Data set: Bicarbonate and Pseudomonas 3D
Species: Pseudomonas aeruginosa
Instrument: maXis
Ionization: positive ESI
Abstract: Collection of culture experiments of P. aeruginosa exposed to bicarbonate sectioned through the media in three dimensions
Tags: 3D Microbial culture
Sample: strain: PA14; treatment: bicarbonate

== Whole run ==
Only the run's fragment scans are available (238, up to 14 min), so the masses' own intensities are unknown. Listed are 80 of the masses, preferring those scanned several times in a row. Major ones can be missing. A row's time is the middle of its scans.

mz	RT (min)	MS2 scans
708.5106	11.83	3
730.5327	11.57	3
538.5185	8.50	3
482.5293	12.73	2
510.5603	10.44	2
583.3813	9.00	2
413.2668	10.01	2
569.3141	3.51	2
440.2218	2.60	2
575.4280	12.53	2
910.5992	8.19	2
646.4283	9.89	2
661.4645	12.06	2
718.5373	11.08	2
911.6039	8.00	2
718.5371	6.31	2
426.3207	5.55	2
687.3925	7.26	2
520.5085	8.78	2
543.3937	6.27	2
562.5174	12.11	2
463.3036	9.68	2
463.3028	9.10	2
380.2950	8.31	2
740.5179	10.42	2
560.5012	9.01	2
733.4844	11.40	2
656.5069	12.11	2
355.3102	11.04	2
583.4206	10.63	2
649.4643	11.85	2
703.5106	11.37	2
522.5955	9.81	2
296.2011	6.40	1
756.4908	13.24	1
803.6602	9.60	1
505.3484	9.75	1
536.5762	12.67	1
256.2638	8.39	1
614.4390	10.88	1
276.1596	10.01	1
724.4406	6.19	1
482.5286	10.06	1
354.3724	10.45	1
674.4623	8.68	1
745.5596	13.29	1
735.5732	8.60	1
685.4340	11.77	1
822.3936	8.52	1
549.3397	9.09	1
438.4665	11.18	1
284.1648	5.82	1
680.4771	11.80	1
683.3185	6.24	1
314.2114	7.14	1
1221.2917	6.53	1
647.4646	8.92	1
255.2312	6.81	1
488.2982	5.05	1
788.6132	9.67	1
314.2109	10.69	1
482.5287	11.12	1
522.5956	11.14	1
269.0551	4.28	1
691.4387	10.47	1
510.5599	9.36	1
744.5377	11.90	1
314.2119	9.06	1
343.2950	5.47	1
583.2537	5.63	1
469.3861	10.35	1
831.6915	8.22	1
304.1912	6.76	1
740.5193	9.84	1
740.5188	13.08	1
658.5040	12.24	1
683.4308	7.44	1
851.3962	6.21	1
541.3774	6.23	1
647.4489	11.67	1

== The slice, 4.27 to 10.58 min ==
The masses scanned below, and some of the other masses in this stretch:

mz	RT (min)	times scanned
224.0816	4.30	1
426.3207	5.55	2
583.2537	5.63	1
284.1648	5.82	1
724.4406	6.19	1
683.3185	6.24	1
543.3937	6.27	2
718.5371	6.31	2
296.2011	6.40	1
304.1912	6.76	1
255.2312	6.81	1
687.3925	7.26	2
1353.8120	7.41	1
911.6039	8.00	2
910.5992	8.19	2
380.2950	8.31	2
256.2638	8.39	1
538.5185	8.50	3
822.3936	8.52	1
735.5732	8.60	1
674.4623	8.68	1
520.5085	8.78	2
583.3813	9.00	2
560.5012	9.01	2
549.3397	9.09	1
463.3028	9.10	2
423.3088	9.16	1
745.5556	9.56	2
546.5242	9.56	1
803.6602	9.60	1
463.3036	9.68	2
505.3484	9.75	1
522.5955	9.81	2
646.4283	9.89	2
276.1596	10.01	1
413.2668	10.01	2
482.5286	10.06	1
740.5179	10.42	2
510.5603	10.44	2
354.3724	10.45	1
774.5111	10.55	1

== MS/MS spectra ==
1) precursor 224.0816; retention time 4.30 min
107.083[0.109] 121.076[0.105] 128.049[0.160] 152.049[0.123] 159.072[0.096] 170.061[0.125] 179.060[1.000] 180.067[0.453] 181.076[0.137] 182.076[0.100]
C13H10N3O+; most likely C13H9N3O as [M+H]+. No structure assigned.
Peak assignments:
128.049: C9H6N+ (loss of C4H4N2O)
152.049: C11H6N+ (loss of C2H4N2O)
179.060: C12H7N2+ (loss of CH3NO)
180.067: C12H8N2+•
181.076: C12H9N2+ (loss of HNCO)
Possible structures for C13H9N3O [M+H]+ (probability):
phenazine-1-carboxamide, NC(=O)c1cccc2nc3ccccc3nc12, p=40%
something else, p=60%

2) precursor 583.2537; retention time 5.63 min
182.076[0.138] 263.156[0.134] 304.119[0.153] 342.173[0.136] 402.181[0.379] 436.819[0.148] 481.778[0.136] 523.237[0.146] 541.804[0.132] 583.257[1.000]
Ion formula probably C33H35N4O6+. Likely class: Tetrapyrroles and derivatives.
Peak assignments:
182.076: C4H12N3O5+
263.156: C18H19N2+
304.119: C16H18NO5+
342.173: C23H22N2O+•
402.181: C24H24N3O3+
523.237: C31H31N4O4+ (loss of C2H4O2)
583.257: C33H35N4O6+ (precursor)
Possible structures for C33H34N4O6 [M+H]+ (probability):
C=Cc1c(C=C2NC(=O)C(CCC(=O)O)=C2C)[nH]c(C=c2[nH]c(=CC3=NC(=O)C(CCC(=O)O)=C3C)c(C)c2C=C)c1C, p=11%
C=CC1=C(C)C(=O)NC1=Cc1[nH]c(C=c2[nH]c(=CC3=NC(=O)C(C)=C3C=C)c(C)c2CCC(=O)O)c(CCC(=O)O)c1C, p=4%
C=Cc1c(C=c2[nH]c(=CC3=NC(=O)C(CCC(=O)O)=C3C)c(C)c2C=C)[nH]c(C=C2NC(=O)C(CCC(=O)O)=C2C)c1C, p=4%
C=CC1=C(C)C(=O)NC1=CC1=NC2=Cc3c(C)c(CCC(=O)O)c(C=C4NC(=O)C(C)=C4CCC(=O)O)n3CCC2=C1C, p=4%
something else, p=77%

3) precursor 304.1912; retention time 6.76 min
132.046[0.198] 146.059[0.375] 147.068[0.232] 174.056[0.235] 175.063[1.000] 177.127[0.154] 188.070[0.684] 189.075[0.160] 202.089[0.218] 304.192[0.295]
Composition C18H26NO3+; not identified further.
Peak assignments:
146.059: C9H8NO+
147.068: C9H9NO+•
174.056: C10H8NO2+
175.063: C10H9NO2+•
177.127: C12H17O+
188.070: C11H10NO2+
304.192: C18H26NO3+ (precursor)

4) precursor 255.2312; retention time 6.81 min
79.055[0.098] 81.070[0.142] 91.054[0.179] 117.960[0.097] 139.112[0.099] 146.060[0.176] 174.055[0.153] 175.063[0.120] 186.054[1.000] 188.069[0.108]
By mass alone: 139.112 C9H15O+, 81.070 C6H9+.

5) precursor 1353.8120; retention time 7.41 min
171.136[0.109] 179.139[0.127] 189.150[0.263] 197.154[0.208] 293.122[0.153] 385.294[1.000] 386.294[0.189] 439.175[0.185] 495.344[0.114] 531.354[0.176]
Ion formula probably C68H121O26+.
Peak assignments:
197.154: C12H21O2+
293.122: C12H21O8+
385.294: C22H41O5+
386.294: C29H38+•
439.175: C25H27O7+
495.344: C32H47O4+

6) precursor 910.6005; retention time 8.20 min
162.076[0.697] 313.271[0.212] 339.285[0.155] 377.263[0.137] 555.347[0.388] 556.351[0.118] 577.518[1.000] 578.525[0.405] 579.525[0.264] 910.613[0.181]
Ion formula probably C46H89NO14P+.
Peak assignments:
162.076: C6H12NO4+
313.271: C19H37O3+
577.518: C37H69O4+
578.525: C33H73NO4P+
Possible structures for C46H88NO14P [M+H]+ (probability):
CCCCCCC=CCCCCCCCCCC(=O)OCC(COP(=O)(O)OCC(CO)OC1OC(CO)C(O)C(O)C1N)OC(=O)CCCCCCCCCCCCCCC, p=29%
something else, p=71%

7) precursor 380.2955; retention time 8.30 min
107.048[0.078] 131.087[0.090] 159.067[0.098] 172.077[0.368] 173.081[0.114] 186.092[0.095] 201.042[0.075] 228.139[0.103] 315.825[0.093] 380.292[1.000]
Ion formula probably C26H38NO+. A better scan would help confirm this.

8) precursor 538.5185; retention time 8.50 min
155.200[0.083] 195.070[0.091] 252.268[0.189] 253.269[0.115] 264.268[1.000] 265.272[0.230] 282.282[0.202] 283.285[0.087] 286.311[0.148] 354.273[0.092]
Likely the lipid Cer 34:1;O2 (C34H67NO3, [M+H]+).
Peak assignments:
252.268: C17H34N+
264.268: C18H34N+
286.311: C18H40NO+

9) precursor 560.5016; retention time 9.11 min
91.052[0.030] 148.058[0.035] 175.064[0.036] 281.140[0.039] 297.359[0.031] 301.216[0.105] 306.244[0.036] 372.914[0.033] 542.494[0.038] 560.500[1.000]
Composition C34H67NNaO3+; not identified further. This ion alone may not settle the call.

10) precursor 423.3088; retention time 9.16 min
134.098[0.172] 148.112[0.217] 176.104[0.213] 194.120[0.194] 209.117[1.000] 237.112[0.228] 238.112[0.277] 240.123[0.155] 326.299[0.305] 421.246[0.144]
By mass alone: 148.112 C10H14N+.

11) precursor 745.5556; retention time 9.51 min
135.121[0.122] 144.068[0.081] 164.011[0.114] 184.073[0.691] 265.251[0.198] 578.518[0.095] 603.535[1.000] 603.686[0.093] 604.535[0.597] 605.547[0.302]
Neutral losses: C2H8NO4P to 604.535.

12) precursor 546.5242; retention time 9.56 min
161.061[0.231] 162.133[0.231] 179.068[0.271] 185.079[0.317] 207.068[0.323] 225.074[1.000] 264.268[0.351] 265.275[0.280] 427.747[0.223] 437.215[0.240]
Level 3: Cer 18:1;O2/18:1 | C36H69NO3 | [M+H-H2O]+. Double-bond positions are not determined.
Peak assignments:
264.268: C18H34N+

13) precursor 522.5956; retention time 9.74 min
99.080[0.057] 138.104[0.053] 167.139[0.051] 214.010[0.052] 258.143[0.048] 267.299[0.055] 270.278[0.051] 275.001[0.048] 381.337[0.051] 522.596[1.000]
Ion formula probably C36H76N+. A better scan would help confirm this.

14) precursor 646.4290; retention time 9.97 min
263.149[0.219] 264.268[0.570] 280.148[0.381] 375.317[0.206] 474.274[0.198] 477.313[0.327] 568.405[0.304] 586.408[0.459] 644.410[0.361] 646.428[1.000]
Neutral losses: C2H4O2 to 586.408.

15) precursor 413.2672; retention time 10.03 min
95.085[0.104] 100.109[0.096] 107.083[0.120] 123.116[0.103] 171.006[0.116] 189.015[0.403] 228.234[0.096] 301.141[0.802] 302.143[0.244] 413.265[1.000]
[M+Na]+ of C24H38O4; a weak lead is Dioctyl Phthalate, CCCCCCCCOC(=O)c1ccccc1C(=O)OCCCCCCCC or something close to it. Likely class: Benzene and substituted derivatives.
Peak assignments:
95.085: C7H11+
123.116: C9H15+
189.015: C8H6NaO4+
301.141: C16H22NaO4+
413.265: C24H38NaO4+ (precursor)
Possible structures for C24H38O4 [M+Na]+ (probability):
Dioctyl Phthalate, CCCCCCCCOC(=O)c1ccccc1C(=O)OCCCCCCCC, p=32%
Diisooctyl phthalate, CC(C)CCCCCOC(=O)c1ccccc1C(=O)OCCCCCC(C)C, p=11%
CCCCCCC(C)OC(=O)c1ccccc1C(=O)OC(C)CCCCCC, p=5%
2-O-(2-ethylhexyl) 1-O-octyl benzene-1,2-dicarboxylate, CCCCCCCCOC(=O)c1ccccc1C(=O)OCC(CC)CCCC, p=4%
something else, p=48%

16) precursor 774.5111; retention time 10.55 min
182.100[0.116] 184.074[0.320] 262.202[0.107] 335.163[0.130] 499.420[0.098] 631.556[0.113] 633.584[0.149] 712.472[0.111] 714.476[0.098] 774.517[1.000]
Level 3: PC 36:8 | C44H72NO8P | [M+H]+. Sum composition; the individual chains are not resolved.
Peak assignments:
184.074: C5H15NO4P+
262.202: C13H28NO4+

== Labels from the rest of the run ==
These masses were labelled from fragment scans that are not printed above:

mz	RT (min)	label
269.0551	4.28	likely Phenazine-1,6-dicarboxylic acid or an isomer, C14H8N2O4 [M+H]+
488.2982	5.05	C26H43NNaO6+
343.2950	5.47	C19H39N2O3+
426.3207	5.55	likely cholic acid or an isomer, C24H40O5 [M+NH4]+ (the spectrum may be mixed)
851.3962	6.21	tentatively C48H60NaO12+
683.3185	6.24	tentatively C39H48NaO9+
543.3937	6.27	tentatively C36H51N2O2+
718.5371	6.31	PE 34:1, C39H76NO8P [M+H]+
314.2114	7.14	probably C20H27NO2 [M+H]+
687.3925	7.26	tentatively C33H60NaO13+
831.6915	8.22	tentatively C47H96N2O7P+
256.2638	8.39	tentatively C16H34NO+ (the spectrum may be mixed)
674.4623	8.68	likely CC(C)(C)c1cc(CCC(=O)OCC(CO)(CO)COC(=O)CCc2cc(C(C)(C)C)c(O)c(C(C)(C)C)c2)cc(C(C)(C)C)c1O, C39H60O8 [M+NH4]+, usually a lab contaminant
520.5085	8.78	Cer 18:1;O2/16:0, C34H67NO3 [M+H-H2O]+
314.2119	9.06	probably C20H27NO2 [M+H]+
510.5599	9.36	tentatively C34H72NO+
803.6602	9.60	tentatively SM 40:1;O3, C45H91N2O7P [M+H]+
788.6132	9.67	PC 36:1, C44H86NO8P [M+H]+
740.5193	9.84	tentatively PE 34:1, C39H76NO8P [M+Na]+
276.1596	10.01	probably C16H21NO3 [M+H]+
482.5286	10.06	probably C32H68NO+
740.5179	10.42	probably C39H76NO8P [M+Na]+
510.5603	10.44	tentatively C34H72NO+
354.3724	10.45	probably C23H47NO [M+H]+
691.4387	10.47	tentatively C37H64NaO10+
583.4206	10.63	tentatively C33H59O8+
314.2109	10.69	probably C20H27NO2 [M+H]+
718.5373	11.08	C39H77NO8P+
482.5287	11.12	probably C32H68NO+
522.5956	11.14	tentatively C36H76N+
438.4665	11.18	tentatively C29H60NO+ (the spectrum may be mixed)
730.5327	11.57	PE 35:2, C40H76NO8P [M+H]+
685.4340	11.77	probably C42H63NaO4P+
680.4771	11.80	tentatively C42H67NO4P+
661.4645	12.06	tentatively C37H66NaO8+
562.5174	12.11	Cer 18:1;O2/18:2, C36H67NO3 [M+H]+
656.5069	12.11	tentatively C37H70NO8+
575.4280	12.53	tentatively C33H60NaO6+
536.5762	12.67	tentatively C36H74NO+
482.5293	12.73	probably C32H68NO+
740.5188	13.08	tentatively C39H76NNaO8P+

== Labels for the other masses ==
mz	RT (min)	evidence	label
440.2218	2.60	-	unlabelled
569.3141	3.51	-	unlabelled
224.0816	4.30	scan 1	probably C13H9N3O [M+H]+
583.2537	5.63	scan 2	tentatively C33H35N4O6+
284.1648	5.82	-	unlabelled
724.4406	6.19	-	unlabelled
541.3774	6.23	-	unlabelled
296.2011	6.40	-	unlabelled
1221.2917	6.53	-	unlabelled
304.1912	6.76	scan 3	C18H26NO3+
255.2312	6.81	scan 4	unlabelled
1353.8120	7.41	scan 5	tentatively C68H121O26+
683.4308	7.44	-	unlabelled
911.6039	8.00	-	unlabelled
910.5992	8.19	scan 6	tentatively C46H89NO14P+
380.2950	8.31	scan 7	tentatively C26H38NO+
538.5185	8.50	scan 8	likely Cer 34:1;O2, C34H67NO3 [M+H]+
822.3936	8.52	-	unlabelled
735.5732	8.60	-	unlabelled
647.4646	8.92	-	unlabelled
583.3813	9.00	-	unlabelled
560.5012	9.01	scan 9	probably C34H67NNaO3+
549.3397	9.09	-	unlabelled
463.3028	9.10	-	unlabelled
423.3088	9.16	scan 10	unlabelled
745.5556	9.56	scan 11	unlabelled
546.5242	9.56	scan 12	Cer 18:1;O2/18:1, C36H69NO3 [M+H-H2O]+
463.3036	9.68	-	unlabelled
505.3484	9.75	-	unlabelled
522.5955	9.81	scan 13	tentatively C36H76N+
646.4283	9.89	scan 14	unlabelled
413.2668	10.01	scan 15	tentatively Dioctyl Phthalate or an isomer, C24H38O4 [M+Na]+, usually a lab contaminant
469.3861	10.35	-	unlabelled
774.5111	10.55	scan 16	PC 36:8, C44H72NO8P [M+H]+
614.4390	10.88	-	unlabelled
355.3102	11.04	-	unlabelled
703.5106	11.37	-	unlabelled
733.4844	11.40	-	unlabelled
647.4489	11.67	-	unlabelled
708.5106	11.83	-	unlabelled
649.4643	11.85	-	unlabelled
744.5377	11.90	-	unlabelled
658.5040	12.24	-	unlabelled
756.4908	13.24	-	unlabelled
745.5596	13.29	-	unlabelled